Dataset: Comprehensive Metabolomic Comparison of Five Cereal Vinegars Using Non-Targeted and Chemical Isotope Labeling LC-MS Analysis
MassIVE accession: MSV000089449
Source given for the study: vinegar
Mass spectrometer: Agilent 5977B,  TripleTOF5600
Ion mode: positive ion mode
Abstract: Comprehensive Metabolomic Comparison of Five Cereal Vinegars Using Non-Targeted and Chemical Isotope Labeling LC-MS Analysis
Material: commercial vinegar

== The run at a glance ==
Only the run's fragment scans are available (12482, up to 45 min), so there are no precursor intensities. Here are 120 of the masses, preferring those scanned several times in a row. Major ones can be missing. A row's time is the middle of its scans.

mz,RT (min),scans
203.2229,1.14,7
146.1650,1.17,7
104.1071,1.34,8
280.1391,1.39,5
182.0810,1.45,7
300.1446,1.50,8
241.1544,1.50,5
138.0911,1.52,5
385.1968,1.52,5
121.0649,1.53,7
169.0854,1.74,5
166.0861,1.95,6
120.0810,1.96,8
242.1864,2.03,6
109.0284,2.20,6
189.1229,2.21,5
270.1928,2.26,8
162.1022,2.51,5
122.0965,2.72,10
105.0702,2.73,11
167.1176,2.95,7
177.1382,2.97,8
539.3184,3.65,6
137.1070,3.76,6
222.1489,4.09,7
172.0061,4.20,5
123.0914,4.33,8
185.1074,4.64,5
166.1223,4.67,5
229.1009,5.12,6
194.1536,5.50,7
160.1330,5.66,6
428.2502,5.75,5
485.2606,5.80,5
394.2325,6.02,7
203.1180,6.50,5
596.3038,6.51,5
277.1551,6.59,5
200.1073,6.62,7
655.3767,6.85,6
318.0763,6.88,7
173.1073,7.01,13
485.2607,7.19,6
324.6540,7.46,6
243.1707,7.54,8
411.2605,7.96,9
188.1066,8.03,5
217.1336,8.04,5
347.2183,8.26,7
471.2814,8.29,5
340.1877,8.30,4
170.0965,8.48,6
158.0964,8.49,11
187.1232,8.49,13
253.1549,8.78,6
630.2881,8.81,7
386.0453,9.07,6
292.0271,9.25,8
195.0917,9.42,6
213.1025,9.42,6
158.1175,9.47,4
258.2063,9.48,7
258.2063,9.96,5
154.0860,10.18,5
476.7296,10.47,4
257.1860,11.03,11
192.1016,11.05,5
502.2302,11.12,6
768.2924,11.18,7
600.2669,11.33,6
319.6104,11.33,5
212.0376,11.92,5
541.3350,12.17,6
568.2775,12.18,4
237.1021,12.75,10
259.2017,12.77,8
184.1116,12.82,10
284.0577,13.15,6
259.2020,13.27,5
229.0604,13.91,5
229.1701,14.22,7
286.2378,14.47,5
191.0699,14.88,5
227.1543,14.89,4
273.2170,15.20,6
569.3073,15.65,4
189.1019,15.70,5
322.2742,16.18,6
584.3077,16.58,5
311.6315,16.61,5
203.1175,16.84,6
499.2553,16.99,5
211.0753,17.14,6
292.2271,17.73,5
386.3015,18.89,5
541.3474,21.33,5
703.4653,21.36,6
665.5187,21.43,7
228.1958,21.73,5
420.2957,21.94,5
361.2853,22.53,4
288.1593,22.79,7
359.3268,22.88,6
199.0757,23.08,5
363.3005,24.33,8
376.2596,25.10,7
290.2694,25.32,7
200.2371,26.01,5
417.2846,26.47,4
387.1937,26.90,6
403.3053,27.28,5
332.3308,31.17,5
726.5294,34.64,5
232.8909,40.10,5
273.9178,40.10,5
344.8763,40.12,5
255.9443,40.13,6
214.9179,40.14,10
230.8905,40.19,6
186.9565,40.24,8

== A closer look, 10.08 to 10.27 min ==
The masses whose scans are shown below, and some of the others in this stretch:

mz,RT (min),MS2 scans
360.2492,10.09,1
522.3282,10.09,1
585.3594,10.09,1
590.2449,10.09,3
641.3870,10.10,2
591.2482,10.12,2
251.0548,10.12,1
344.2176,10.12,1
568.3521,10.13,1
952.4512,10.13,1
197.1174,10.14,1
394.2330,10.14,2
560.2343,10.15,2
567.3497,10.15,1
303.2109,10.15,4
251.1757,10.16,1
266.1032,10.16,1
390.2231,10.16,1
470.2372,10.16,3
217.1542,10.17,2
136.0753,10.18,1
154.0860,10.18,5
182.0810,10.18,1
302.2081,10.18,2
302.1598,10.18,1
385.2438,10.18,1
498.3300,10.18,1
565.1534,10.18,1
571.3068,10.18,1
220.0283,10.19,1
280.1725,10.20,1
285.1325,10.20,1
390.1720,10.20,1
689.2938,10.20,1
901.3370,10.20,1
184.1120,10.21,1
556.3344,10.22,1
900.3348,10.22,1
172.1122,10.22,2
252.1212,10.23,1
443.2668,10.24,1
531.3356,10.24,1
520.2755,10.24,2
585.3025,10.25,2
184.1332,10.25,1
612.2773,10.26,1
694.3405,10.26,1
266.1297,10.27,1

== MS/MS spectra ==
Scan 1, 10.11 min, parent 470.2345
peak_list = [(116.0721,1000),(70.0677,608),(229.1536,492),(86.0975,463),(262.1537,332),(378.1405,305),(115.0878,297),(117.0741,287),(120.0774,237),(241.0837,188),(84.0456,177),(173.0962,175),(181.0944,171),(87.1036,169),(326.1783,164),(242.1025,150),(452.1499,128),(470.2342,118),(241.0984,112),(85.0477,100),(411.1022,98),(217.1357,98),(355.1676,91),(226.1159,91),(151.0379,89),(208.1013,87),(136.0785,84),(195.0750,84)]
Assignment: By mass alone: 116.0721 C5H10NO2+, 115.0878 C5H11N2O+, 86.0975 C5H12N+, 84.0456 C4H6NO+.

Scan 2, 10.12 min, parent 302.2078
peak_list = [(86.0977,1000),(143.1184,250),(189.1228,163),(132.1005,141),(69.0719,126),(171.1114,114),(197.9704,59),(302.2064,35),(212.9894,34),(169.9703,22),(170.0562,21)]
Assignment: C14H28N3O4+; most likely C14H27N3O4 as [M+H]+. No structure assigned. A better scan would help confirm this. (p = 0.92).
Peaks: 86.0977 = C5H12N+ | 143.1184 = C7H15N2O+ | 189.1228 = C8H17N2O3+ | 302.2064 = C14H28N3O4+ (precursor)

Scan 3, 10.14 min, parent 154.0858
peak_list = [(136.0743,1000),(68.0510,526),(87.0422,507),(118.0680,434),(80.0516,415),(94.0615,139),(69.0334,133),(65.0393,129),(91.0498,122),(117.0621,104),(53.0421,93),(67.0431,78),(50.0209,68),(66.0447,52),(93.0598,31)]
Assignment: Ion formula C8H12NO2+; adduct and structure open. A better scan would help confirm this. Much of the strong signal is not assigned to this ion.

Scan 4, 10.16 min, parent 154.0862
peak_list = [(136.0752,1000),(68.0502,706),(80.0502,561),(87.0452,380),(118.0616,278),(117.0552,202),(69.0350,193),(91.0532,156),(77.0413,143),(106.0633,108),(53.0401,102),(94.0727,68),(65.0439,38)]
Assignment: C8H12NO2+; most likely C8H11NO2 as [M+H]+. No structure assigned. (p = 0.99).
Peaks: 68.0502 = C4H6N+ loss of C4H6O2 | 80.0502 = C5H6N+ loss of C3H6O2 | 87.0452 = C4H7O2+ loss of C4H5N | 136.0752 = C8H10NO+ loss of H2O
Candidates for C8H11NO2 [M+H]+, with the chance of each: 10% 4-pyrrol-1-ylbutanoic acid, O=C(O)CCCn1cccc1 (in silico) | 4% OC1CCC(O)n2cccc21 (in silico) | 86% other

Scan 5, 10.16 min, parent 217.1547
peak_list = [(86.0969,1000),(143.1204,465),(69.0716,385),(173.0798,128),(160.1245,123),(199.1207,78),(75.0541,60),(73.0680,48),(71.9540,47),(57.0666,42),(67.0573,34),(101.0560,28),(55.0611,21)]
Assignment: Ion formula probably C10H21N2O3+. This spectrum alone may not be enough to confirm it.

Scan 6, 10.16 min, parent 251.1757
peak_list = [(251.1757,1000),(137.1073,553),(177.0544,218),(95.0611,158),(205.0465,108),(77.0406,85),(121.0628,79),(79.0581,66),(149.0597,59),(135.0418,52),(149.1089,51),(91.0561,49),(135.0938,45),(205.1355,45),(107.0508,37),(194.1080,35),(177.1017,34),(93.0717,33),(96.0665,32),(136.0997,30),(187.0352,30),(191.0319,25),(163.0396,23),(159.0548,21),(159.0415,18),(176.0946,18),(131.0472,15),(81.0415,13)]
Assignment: By mass alone: 137.1073 C8H13N2+, 95.0611 C5H7N2+.

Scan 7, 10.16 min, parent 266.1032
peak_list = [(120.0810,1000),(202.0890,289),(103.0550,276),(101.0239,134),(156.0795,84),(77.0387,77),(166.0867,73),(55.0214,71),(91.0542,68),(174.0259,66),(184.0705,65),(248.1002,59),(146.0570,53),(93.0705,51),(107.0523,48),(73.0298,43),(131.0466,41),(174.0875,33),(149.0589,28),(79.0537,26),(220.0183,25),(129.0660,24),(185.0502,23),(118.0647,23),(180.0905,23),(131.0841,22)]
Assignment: Tentatively N-succinyl-phenylalanine, O=C(O)CCC(=O)NC(Cc1ccccc1)C(=O)O (C13H15NO5, [M+H]+). (p = 0.67).
Peaks: 77.0387 = C6H5+ | 91.0542 = C7H7+ | 93.0705 = C7H9+ | 101.0239 = C4H5O3+ | 103.0550 = C8H7+ | 120.0810 = C8H10N+ | 166.0867 = C9H12NO2+
Candidates for C13H15NO5 [M+H]+, with the chance of each: 67% N-succinyl-phenylalanine, O=C(O)CCC(=O)NC(Cc1ccccc1)C(=O)O | 33% other

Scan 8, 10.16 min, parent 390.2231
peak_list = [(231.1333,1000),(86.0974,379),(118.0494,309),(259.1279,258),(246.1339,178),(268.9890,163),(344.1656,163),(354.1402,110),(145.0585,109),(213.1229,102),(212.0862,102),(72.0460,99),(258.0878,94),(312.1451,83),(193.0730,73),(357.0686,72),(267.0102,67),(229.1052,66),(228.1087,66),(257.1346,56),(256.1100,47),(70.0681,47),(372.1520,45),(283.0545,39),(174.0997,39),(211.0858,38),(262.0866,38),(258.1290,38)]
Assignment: C17H32N3O7+; most likely C17H31N3O7 as [M+H]+. No structure assigned. (p = 0.72).
Peaks: 86.0974 = C5H12N+ | 118.0494 = C4H8NO3+ | 213.1229 = C10H17N2O3+ | 228.1087 = C7H18NO7+ | 229.1052 = C6H17N2O7+ | 231.1333 = C10H19N2O4+ | 246.1339 = C11H20NO5+ | 257.1346 = C8H21N2O7+ | 259.1279 = C11H19N2O5+ | 312.1451 = C15H22NO6+

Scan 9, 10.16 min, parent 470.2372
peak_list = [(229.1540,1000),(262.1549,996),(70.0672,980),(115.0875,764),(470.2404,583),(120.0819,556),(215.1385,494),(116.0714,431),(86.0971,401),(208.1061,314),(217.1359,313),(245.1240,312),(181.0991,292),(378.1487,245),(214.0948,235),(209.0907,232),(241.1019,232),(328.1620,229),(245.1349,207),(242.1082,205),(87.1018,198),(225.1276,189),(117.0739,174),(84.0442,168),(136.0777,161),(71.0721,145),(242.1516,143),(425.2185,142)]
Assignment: Precursor loses CH3NO to 425.2185. By mass alone: 120.0819 C8H10N+, 116.0714 C5H10NO2+, 115.0875 C5H11N2O+, 86.0971 C5H12N+, 84.0442 C4H6NO+.

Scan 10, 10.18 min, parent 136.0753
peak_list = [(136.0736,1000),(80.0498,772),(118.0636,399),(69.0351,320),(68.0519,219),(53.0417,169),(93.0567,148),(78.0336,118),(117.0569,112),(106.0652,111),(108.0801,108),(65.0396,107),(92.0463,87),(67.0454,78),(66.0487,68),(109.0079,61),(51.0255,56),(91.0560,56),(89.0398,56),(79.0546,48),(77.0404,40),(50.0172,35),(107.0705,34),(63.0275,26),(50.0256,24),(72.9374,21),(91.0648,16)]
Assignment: Appears at about the same time as scan 4, and the two masses fit one molecule, C8H11NO2, as [M+H]+ there and [M+H-H2O]+ here. From this scan alone: Precursor loses CO to 108.0801, CH2O to 106.0652. By mass alone: 106.0652 C7H8N+, 89.0398 C7H5+, 80.0498 C5H6N+, 79.0546 C6H7+, 78.0336 C5H4N+, 65.0396 C5H5+.

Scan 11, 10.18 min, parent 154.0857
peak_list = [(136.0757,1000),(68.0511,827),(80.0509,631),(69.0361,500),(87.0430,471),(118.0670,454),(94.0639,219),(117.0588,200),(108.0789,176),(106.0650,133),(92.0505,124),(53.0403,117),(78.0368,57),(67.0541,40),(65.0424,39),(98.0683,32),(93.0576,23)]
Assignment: Ion formula C8H12NO2+; adduct and structure open. Another ion of the same compound would help confirm this.

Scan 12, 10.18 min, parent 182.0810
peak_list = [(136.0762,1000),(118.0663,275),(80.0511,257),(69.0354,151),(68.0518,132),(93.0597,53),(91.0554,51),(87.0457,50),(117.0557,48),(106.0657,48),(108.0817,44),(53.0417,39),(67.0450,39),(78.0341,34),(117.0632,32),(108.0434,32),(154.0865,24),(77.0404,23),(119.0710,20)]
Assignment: C9H12NO3+; most likely C9H11NO3 as [M+H]+. No structure assigned. (p = 0.95).
Peaks: 91.0554 = C7H7+ loss of C2H5NO3 | 106.0657 = C7H8N+ loss of C2H4O3 | 108.0817 = C7H10N+ loss of C2H2O3 | 117.0557 = C5H9O3+ loss of C4H3N | 118.0663 = C8H8N+ loss of CH2O2 + H2O | 136.0762 = C8H10NO+ loss of CH2O2
Candidates for C9H11NO3 [M+H]+, with the chance of each: 8% 4-(2-Formyl-1H-pyrrol-1-yl)butanoic acid, O=Cc1cccn1CCCC(=O)O | 3% 4-(3-formylpyrrol-1-yl)butanoic acid, O=Cc1ccn(CCCC(=O)O)c1 | 89% other

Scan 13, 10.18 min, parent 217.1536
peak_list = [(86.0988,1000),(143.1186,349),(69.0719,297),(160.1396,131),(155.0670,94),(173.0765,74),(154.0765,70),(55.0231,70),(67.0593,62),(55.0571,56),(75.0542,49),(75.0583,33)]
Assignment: Ion formula probably C10H21N2O3+. This spectrum alone may not be enough to confirm it. Much of the strong signal is not assigned to this ion.

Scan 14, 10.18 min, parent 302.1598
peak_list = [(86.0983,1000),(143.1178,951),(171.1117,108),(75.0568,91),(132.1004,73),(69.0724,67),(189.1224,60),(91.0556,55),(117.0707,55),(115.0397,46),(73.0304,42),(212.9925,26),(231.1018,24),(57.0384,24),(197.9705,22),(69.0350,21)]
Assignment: By mass alone: 117.0707 C9H9+, 91.0556 C7H7+.

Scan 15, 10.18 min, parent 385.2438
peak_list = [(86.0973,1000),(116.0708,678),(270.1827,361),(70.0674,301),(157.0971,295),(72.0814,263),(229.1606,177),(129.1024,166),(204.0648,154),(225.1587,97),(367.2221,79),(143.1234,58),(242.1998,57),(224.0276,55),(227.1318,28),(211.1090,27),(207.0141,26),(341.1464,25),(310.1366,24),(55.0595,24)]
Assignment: C18H33N4O5+; most likely C18H32N4O5 as [M+H]+. No structure assigned. (p = 0.97).
Peaks: 72.0814 = C4H10N+ | 86.0973 = C5H12N+ | 116.0708 = C5H10NO2+ | 129.1024 = C6H13N2O+ | 157.0971 = C7H13N2O2+ | 229.1606 = C16H21O+ | 270.1827 = C13H24N3O3+

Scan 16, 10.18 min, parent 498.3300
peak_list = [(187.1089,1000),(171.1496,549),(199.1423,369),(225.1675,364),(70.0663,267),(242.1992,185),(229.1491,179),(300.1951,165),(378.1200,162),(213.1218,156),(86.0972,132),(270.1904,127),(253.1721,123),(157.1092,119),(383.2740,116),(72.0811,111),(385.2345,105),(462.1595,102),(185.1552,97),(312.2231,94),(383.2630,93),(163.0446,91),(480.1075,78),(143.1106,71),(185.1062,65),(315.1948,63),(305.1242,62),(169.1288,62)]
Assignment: By mass alone: 86.0972 C5H12N+, 72.0811 C4H10N+, 70.0663 C4H8N+.

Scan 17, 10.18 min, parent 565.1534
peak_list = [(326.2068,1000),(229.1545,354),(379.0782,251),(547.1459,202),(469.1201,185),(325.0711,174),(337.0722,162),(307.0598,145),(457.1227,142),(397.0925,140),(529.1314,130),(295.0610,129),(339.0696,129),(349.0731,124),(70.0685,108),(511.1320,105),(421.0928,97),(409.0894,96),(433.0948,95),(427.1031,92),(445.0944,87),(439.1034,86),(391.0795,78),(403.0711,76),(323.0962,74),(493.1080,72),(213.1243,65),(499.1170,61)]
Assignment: Ion formula C26H29O14+; adduct and structure open. Much of the strong signal is not assigned to this ion.

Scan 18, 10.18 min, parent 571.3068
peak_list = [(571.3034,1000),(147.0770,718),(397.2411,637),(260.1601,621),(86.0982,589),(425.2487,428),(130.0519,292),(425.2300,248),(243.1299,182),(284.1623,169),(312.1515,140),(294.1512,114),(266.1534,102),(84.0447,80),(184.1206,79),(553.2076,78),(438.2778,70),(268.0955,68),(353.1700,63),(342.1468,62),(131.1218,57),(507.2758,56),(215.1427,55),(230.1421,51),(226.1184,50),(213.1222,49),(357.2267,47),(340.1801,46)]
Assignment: Precursor loses C6H10O4 to 425.2487. By mass alone: 84.0447 C4H6NO+.

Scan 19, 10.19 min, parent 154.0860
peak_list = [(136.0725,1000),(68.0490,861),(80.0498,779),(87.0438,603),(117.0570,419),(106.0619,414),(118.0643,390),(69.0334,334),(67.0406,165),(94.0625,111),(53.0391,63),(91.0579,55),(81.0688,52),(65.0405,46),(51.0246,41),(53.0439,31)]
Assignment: C8H12NO2+; most likely C8H11NO2 as [M+H]+. No structure assigned. (p = 0.99).
Peaks: 53.0391 = C4H5+ | 68.0490 = C4H6N+ loss of C4H6O2 | 69.0334 = C4H5O+ loss of C4H7NO | 80.0498 = C5H6N+ loss of C3H6O2 | 87.0438 = C4H7O2+ loss of C4H5N | 117.0570 = C8H7N+•
Candidates for C8H11NO2 [M+H]+, with the chance of each: 10% 4-pyrrol-1-ylbutanoic acid, O=C(O)CCCn1cccc1 (in silico) | 4% OC1CCC(O)n2cccc21 (in silico) | 86% other

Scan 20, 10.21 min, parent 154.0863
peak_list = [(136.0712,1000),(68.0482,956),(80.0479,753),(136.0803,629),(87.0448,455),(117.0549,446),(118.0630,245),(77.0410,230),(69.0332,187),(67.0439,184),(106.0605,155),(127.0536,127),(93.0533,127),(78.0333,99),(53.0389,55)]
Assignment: Ion formula C8H12NO2+; adduct and structure open. Another ion of the same compound would help confirm this. Much of the strong signal is not assigned to this ion.

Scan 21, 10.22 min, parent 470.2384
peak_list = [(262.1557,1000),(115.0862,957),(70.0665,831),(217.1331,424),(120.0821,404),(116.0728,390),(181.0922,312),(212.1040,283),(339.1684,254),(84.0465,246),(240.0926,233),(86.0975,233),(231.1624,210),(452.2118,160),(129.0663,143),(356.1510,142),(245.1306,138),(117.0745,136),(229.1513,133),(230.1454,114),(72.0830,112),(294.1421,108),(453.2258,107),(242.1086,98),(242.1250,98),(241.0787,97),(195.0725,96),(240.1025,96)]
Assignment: By mass alone: 120.0821 C8H10N+, 115.0862 C5H11N2O+, 86.0975 C5H12N+, 70.0665 C4H8N+.

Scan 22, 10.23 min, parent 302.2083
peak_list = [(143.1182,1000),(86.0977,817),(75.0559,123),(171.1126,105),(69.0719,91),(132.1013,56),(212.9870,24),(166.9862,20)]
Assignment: C14H28N3O4+; most likely C14H27N3O4 as [M+H]+. No structure assigned. (p = 0.99).
Peaks: 75.0559 = C2H7N2O+ | 86.0977 = C5H12N+ | 132.1013 = C6H14NO2+ | 143.1182 = C7H15N2O+ | 171.1126 = C8H15N2O2+
Candidates for C14H27N3O4 [M+H]+, with the chance of each: 17% Gly-Ile-Ile, CCC(C)C(NC(=O)C(NC(=O)CN)C(C)CC)C(=O)O | 5% Gly-Leu-Ile, CCC(C)C(NC(=O)C(CC(C)C)NC(=O)CN)C(=O)O | 4% Gly-Ile-Leu, CCC(C)C(NC(=O)CN)C(=O)NC(CC(C)C)C(=O)O | 74% other

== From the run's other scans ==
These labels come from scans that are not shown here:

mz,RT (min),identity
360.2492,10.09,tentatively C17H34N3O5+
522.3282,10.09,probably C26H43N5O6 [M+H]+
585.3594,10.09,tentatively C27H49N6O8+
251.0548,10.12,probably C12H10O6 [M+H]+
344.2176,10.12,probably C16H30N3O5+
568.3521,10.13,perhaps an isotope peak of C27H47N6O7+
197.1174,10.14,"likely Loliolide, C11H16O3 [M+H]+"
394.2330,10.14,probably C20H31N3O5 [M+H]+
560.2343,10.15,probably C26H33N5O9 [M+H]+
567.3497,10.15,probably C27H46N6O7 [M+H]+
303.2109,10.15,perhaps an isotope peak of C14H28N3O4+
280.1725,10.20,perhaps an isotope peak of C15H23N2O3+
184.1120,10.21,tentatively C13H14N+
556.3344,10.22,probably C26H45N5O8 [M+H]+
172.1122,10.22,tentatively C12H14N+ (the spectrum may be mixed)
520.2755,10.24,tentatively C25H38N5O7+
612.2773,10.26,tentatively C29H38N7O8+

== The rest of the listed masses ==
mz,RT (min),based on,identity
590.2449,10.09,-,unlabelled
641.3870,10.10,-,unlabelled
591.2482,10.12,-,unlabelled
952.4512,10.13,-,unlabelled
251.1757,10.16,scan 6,unlabelled
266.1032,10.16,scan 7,"tentatively N-succinyl-phenylalanine, C13H15NO5 [M+H]+"
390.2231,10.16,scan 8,probably C17H31N3O7 [M+H]+
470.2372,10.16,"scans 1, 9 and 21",unlabelled
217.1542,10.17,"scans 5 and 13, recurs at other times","tentatively C10H21N2O3+ (perhaps background, or a peak's tail)"
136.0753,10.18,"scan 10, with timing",probably [M+H-H2O]+ of the molecule that gives 154.0860 (C8H11NO2)
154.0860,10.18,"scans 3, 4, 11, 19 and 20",probably C8H11NO2 [M+H]+
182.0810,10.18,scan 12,probably C9H11NO3 [M+H]+
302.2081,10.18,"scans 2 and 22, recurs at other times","probably C14H27N3O4 [M+H]+ (perhaps background, or a peak's tail)"
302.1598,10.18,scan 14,unlabelled
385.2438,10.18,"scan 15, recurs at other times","probably C18H32N4O5 [M+H]+ (perhaps background, or a peak's tail)"
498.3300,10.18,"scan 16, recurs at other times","unlabelled (perhaps background, or a peak's tail)"
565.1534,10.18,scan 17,probably C26H29O14+ (the spectrum may be mixed)
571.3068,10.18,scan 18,unlabelled
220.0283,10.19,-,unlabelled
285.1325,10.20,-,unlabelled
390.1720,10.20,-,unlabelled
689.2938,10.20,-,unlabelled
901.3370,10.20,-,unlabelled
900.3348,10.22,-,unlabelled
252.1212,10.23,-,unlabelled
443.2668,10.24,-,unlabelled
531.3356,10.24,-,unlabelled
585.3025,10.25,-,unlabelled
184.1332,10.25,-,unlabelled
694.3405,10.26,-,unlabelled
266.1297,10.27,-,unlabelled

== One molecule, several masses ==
- At 10.18 min, 2 masses probably come from one molecule, C8H11NO2: 154.0860 [M+H]+ and 136.0753 [M+H-H2O]+.